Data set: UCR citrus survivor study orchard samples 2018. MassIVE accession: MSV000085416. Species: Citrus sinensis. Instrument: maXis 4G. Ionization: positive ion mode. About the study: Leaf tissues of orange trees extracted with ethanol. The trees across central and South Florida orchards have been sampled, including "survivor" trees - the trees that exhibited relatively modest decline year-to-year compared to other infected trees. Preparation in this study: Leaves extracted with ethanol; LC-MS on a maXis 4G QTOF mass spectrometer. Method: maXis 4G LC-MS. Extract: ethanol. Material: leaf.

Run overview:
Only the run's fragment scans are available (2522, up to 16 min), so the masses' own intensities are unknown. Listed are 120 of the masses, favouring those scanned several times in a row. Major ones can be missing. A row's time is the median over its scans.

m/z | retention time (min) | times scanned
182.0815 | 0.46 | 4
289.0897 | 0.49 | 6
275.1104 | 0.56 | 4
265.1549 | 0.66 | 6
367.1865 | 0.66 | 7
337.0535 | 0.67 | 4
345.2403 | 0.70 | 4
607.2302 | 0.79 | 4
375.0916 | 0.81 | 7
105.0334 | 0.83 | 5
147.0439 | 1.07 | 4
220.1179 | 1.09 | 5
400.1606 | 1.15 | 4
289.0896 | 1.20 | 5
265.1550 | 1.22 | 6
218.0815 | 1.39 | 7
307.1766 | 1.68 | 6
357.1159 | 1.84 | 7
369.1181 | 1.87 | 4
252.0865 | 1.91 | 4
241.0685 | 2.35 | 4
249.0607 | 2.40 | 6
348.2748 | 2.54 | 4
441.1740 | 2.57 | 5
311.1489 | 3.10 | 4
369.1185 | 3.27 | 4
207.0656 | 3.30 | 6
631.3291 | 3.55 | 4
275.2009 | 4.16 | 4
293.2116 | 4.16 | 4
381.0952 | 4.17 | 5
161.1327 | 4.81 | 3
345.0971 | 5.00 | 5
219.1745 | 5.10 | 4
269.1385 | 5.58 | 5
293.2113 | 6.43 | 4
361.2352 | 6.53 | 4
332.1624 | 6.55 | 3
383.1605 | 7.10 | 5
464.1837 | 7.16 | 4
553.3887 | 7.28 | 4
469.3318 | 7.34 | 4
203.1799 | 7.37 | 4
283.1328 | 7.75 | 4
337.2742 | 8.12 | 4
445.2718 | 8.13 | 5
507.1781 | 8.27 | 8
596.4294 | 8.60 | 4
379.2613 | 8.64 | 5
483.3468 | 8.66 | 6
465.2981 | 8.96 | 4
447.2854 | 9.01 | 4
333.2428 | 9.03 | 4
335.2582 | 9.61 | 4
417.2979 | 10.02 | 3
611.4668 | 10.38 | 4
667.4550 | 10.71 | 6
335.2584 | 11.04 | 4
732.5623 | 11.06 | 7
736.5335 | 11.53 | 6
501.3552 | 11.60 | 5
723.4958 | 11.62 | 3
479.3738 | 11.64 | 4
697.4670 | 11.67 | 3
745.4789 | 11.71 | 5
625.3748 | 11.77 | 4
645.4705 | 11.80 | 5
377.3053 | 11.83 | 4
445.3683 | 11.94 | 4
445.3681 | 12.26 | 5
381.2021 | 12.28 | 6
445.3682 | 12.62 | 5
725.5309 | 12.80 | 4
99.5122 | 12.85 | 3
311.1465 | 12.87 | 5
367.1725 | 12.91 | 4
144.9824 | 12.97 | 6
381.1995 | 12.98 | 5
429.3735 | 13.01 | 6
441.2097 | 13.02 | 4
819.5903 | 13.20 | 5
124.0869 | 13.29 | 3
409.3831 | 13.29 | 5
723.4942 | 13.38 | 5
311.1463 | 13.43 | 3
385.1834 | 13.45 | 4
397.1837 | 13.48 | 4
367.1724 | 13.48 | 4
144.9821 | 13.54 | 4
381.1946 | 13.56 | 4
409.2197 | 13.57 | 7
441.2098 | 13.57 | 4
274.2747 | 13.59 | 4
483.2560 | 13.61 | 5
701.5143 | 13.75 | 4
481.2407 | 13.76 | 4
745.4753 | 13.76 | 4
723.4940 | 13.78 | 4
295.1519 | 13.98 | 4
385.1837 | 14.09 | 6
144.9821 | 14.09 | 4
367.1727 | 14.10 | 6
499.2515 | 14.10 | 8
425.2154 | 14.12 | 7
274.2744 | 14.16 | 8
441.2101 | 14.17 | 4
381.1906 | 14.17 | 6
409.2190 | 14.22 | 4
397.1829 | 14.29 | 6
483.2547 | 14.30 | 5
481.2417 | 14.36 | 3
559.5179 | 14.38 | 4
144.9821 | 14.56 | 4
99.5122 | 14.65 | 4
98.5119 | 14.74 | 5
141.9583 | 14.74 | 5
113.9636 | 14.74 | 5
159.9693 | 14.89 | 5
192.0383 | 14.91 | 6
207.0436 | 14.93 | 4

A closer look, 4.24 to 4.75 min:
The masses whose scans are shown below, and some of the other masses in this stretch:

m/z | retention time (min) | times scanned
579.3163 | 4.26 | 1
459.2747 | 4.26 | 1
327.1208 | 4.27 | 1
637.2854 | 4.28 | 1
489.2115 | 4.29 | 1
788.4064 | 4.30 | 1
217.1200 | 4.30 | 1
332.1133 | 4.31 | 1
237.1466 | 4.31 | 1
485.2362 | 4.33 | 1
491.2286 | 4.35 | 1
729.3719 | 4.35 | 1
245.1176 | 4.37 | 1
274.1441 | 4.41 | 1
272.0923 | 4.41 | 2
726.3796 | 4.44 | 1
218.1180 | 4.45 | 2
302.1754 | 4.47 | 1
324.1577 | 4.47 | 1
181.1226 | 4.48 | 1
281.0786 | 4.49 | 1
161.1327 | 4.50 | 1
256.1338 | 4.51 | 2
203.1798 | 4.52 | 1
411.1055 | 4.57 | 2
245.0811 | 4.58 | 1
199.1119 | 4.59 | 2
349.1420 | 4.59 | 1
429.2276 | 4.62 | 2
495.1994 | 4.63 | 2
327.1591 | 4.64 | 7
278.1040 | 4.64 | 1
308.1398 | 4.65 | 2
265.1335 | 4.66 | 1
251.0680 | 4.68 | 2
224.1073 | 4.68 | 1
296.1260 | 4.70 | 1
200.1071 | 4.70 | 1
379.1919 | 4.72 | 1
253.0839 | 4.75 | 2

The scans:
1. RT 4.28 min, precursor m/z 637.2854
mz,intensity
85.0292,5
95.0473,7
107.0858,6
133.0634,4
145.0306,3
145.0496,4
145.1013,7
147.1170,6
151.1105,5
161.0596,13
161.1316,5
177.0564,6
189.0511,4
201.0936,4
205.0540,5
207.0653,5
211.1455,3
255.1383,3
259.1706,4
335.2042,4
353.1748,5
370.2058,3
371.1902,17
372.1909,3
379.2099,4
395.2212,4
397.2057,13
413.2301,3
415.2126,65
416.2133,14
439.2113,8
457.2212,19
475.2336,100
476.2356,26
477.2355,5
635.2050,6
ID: C32H45O13+; most likely C32H44O13 as [M+H]+. No structure assigned.
Peak assignments: 475.2336 = C26H35O8+; 457.2212 = C26H33O7+; 439.2113 = C26H31O6+; 415.2126 = C24H31O6+; 397.2057 = C17H33O10+; 371.1902 = C15H31O10+; 353.1748 = C22H25O4+; 207.0653 = C11H11O4+; 161.1316 = C12H17+; 161.0596 = C10H9O2+; 147.1170 = C11H15+; 145.1013 = C11H13+; 107.0858 = C8H11+; 85.0292 = C4H5O2+

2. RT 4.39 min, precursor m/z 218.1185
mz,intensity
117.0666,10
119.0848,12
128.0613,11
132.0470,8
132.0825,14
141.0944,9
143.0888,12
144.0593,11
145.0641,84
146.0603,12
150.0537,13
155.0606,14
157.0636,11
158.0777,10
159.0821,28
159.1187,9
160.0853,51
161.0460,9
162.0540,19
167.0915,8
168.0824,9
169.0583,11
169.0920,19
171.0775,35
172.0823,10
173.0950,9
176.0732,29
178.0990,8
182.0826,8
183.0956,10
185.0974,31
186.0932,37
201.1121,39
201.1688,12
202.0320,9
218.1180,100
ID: Composition C13H16NO2+; not identified further. A better scan would help confirm this.

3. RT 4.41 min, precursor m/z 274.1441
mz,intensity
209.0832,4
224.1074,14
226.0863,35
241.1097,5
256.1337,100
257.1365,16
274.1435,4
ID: C16H20NO3+; most likely C16H19NO3 as [M+H]+. No structure assigned.
Candidates for C16H19NO3 [M+H]+, with the chance of each: COc1c(C=CC(C)(C)O)c(=O)n(C)c2ccccc12: 0.45; none of these: 0.55
Peak assignments: 274.1435 = C16H20NO3+ (precursor); 256.1337 = C16H18NO2+ (loss of H2O); 226.0863 = C14H12NO2+; 224.1074 = C15H14NO+

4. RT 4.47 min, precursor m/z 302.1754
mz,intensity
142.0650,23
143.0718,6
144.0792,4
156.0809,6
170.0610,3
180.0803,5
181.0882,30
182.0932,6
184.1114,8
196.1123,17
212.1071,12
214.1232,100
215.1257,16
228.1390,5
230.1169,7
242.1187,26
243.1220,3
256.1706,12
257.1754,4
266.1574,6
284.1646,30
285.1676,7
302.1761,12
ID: C18H24NO3+; most likely C18H23NO3 as [M+H]+. No structure assigned.
Peak assignments: 302.1761 = C18H24NO3+ (precursor); 284.1646 = C18H22NO2+ (loss of H2O); 256.1706 = C17H22NO+ (loss of CH2O2); 242.1187 = C15H16NO2+ (loss of C3H8O); 230.1169 = C14H16NO2+ (loss of C4H8O); 228.1390 = C15H18NO+ (loss of C3H6O2); 214.1232 = C14H16NO+ (loss of C4H8O2); 212.1071 = C14H14NO+ (loss of C4H10O2); 196.1123 = C14H14N+; 184.1114 = C13H14N+; 181.0882 = C13H11N+•; 156.0809 = C11H10N+; 142.0650 = C10H8N+

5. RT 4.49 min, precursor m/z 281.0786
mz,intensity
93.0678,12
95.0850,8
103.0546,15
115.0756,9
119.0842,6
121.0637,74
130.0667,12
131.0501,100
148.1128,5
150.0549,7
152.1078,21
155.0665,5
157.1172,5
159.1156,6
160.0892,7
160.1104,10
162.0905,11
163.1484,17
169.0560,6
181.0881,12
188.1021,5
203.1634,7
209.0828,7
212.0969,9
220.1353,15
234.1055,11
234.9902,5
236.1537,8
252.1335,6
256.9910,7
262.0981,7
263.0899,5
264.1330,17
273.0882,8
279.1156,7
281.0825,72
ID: Fragments with one fitting formula: 115.0756 C6H11O2+, 103.0546 C8H7+, 95.0850 C7H11+.

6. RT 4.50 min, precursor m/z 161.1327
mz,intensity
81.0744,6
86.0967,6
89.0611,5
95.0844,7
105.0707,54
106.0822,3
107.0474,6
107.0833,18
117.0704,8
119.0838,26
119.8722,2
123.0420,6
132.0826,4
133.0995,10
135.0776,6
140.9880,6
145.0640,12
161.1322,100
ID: Losses from the precursor: C4H8 to 105.0707. Fragments with one fitting formula: 117.0704 C9H9+.

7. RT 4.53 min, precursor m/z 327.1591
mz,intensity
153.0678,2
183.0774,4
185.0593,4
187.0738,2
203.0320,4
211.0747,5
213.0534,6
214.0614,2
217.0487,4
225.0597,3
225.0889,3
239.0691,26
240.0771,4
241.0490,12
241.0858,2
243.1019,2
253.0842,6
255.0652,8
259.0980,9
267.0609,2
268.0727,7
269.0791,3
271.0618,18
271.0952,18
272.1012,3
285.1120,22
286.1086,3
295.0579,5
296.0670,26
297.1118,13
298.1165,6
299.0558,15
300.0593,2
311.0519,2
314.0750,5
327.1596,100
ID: Composition C20H23O4+; not identified further. A better scan would help confirm this.

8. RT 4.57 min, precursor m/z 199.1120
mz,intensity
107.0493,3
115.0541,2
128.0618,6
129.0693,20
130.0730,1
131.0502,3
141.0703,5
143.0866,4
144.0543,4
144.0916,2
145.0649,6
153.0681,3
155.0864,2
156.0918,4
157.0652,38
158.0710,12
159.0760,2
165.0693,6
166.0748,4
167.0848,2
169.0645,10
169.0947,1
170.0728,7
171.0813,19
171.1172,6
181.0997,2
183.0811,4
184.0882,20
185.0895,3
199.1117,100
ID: Composition C14H15O+; not identified further.
Peak assignments: 199.1117 = C14H15O+ (precursor); 184.0882 = C13H12O+•; 183.0811 = C13H11O+ (loss of CH4); 171.1172 = C13H15+ (loss of CO); 171.0813 = C12H11O+ (loss of C2H4); 170.0728 = C12H10O+•; 169.0645 = C12H9O+ (loss of C2H6); 167.0848 = C13H11+ (loss of CH4O); 165.0693 = C13H9+; 157.0652 = C11H9O+ (loss of C3H6); 155.0864 = C12H11+ (loss of C2H4O); 145.0649 = C10H9O+ (loss of C4H6); 141.0703 = C11H9+ (loss of C3H6O); 131.0502 = C9H7O+ (loss of C5H8); 129.0693 = C10H9+ (loss of C4H6O); 128.0618 = C10H8+•; 115.0541 = C9H7+ (loss of C5H8O); 107.0493 = C7H7O+ (loss of C7H8)

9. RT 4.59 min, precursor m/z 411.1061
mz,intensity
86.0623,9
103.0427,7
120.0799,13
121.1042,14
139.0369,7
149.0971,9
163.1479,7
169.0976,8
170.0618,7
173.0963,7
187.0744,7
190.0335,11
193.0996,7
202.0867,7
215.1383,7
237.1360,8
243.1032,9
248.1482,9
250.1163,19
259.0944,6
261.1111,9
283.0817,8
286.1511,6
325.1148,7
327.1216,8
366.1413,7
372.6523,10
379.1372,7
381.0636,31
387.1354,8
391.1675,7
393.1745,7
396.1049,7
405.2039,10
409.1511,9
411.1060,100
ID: Fragments with one fitting formula: 169.0976 C8H13N2O2+, 163.1479 C12H19+.

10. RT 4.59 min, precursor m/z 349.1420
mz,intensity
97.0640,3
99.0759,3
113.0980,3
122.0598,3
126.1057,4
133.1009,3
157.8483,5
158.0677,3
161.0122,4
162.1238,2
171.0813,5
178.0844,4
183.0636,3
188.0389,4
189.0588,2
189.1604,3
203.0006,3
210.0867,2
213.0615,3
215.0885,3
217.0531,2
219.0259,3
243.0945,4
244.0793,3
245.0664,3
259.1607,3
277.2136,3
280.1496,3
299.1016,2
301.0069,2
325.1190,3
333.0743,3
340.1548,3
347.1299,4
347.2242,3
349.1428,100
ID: Composition C20H22NaO4+; not identified further. This ion alone may not settle the call.

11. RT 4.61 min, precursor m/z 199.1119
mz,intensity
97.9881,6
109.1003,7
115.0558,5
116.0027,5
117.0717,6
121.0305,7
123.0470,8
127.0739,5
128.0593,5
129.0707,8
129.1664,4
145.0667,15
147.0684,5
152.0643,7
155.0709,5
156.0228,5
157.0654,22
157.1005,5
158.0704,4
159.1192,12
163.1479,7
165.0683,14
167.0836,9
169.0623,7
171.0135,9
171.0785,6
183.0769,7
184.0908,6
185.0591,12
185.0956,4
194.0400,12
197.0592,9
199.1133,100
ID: Losses from the precursor: C2H2O to 157.1005, C3H6 to 157.0654.

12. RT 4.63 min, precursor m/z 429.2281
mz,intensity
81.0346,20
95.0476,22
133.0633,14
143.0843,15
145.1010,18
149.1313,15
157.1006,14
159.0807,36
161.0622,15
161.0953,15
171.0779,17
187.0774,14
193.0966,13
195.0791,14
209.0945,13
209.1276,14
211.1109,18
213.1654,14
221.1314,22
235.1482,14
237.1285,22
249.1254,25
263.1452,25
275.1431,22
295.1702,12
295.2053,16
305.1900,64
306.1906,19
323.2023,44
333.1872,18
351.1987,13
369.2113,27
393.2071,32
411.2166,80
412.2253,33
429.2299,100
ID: Ion formula probably C25H33O6+.

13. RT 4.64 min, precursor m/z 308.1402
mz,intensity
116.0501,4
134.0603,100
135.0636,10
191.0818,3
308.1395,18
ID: C18H18N3O2+; most likely C18H17N3O2 as [M+H]+. No structure assigned.
Candidates for C18H17N3O2 [M+H]+, with the chance of each: CNc1ccccc1C(=O)NCC(=O)c1c[nH]c2ccccc12 (in silico): 0.14; Anitrazafen, COc1ccc(-c2nnc(C)nc2-c2ccc(OC)cc2)cc1: 0.06; none of these: 0.80
Peak assignments: 308.1395 = C18H18N3O2+ (precursor); 134.0603 = C8H8NO+

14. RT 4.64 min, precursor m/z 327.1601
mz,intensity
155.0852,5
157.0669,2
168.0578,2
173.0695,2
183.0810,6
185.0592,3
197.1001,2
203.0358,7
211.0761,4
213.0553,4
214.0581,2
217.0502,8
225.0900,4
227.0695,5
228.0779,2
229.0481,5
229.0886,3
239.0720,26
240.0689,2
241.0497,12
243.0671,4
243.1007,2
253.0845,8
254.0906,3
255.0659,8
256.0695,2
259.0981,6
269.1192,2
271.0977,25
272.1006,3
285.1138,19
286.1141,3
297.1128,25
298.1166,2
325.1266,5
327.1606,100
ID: C20H23O4+; most likely C20H22O4 as [M+H]+. No structure assigned.
Candidates for C20H22O4 [M+H]+, with the chance of each: Dentatin, C=CC(C)(C)c1c2c(c(OC)c3ccc(=O)oc13)C=CC(C)(C)O2: 0.29; C=CC(C)(C)c1c(OC)c2c(c3ccc(=O)oc13)OC(C)(C)C=C2: 0.17; none of these: 0.54
Peak assignments: 327.1606 = C20H23O4+ (precursor); 297.1128 = C18H17O4+ (loss of C2H6); 271.0977 = C16H15O4+ (loss of C4H8); 255.0659 = C15H11O4+ (loss of C5H12); 243.1007 = C15H15O3+ (loss of C5H8O); 241.0497 = C14H9O4+ (loss of C6H14); 227.0695 = C14H11O3+; 217.0502 = C12H9O4+; 213.0553 = C13H9O3+; 211.0761 = C14H11O2+; 185.0592 = C12H9O2+; 183.0810 = C13H11O+; 155.0852 = C12H11+

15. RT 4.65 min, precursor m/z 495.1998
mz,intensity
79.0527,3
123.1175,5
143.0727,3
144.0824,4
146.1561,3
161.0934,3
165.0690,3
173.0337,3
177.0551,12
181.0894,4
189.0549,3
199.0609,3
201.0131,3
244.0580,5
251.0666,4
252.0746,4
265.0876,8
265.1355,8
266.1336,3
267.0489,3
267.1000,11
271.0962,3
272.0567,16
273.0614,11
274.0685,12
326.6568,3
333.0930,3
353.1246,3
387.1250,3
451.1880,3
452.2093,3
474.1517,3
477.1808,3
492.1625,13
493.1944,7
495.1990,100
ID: Ion formula probably C26H32NaO8+. A better scan would help confirm this.

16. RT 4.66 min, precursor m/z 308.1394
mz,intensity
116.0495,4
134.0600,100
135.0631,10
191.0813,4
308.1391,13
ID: C18H18N3O2+; most likely C18H17N3O2 as [M+H]+. No structure assigned.
Candidates for C18H17N3O2 [M+H]+, with the chance of each: CNc1ccccc1C(=O)NCC(=O)c1c[nH]c2ccccc12 (in silico): 0.14; Anitrazafen, COc1ccc(-c2nnc(C)nc2-c2ccc(OC)cc2)cc1: 0.06; none of these: 0.80
Peak assignments: 308.1391 = C18H18N3O2+ (precursor); 191.0813 = C10H11N2O2+; 134.0600 = C8H8NO+

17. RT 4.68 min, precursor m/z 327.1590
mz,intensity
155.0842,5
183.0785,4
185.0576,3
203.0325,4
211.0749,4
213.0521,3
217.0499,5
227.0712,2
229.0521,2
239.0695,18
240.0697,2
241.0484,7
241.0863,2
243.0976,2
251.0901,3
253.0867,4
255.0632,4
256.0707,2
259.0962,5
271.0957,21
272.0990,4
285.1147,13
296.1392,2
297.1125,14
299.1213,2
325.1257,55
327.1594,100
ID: Ion formula probably C20H23O4+. A better scan would help confirm this.

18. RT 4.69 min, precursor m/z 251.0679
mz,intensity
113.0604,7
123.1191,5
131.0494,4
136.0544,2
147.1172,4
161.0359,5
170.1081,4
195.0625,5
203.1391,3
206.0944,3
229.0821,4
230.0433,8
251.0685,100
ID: Composition C14H12NaO3+; not identified further. This ion alone may not settle the call.

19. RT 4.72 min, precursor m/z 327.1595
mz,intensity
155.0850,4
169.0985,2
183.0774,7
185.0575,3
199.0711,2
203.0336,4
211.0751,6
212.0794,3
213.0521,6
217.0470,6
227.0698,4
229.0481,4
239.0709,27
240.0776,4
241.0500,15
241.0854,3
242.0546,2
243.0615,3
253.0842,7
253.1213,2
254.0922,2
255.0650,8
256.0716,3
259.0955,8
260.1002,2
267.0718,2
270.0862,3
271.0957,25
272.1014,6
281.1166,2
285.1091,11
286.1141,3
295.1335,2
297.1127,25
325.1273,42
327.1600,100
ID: C20H23O4+; most likely C20H22O4 as [M+H]+. No structure assigned.
Candidates for C20H22O4 [M+H]+, with the chance of each: Dentatin, C=CC(C)(C)c1c2c(c(OC)c3ccc(=O)oc13)C=CC(C)(C)O2: 0.29; C=CC(C)(C)c1c(OC)c2c(c3ccc(=O)oc13)OC(C)(C)C=C2: 0.17; none of these: 0.54
Peak assignments: 327.1600 = C20H23O4+ (precursor); 297.1127 = C18H17O4+ (loss of C2H6); 295.1335 = C19H19O3+ (loss of CH4O); 281.1166 = C18H17O3+ (loss of C2H6O); 271.0957 = C16H15O4+ (loss of C4H8); 259.0955 = C15H15O4+ (loss of C5H8); 255.0650 = C15H11O4+ (loss of C5H12); 253.1213 = C17H17O2+ (loss of C3H6O2); 241.0854 = C15H13O3+ (loss of C5H10O); 241.0500 = C14H9O4+ (loss of C6H14); 240.0776 = C15H12O3+•; 239.0709 = C15H11O3+ (loss of C5H12O); 227.0698 = C14H11O3+; 211.0751 = C14H11O2+; 203.0336 = C11H7O4+; 155.0850 = C12H11+

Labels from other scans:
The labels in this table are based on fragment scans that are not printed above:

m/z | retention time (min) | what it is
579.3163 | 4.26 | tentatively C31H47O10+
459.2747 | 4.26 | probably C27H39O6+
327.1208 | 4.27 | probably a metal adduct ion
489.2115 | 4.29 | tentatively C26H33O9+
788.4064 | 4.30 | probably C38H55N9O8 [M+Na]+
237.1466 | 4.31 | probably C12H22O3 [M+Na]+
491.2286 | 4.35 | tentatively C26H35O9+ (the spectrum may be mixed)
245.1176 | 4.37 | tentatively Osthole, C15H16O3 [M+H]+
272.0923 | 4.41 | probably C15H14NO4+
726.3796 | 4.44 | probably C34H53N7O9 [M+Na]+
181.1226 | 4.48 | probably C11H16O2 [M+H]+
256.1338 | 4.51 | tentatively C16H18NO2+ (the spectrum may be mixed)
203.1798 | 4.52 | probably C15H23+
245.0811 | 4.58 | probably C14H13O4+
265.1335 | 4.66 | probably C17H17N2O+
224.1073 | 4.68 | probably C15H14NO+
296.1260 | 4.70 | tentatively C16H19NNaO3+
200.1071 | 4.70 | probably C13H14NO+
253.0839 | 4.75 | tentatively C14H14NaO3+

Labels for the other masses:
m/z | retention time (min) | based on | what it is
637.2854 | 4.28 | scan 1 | probably C32H44O13 [M+H]+
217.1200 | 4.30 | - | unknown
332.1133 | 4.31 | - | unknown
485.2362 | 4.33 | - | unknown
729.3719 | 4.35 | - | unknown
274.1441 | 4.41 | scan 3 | probably C16H19NO3 [M+H]+
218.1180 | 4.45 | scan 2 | probably C13H16NO2+
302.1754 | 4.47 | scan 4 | probably C18H23NO3 [M+H]+
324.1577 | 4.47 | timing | probably [M+Na]+ of the molecule that gives 302.1754 (C18H23NO3)
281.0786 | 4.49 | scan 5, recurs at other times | unknown (perhaps background, or a peak's tail)
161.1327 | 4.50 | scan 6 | unknown
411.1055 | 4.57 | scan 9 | unknown
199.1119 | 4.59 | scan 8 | C14H15O+
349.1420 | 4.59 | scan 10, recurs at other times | probably C20H22NaO4+ (perhaps background, or a peak's tail)
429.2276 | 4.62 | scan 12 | tentatively C25H33O6+
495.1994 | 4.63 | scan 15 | tentatively C26H32NaO8+
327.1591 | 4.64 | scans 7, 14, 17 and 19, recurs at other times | probably C20H22O4 [M+H]+ (perhaps background, or a peak's tail)
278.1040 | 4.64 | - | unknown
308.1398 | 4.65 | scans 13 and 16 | probably C18H17N3O2 [M+H]+
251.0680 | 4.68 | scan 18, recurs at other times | probably C14H12NaO3+ (perhaps background, or a peak's tail)
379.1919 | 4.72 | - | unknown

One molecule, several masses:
- At 4.47 min, 2 masses probably come from one molecule, C18H23NO3: 302.1754 [M+H]+ and 324.1577 [M+Na]+.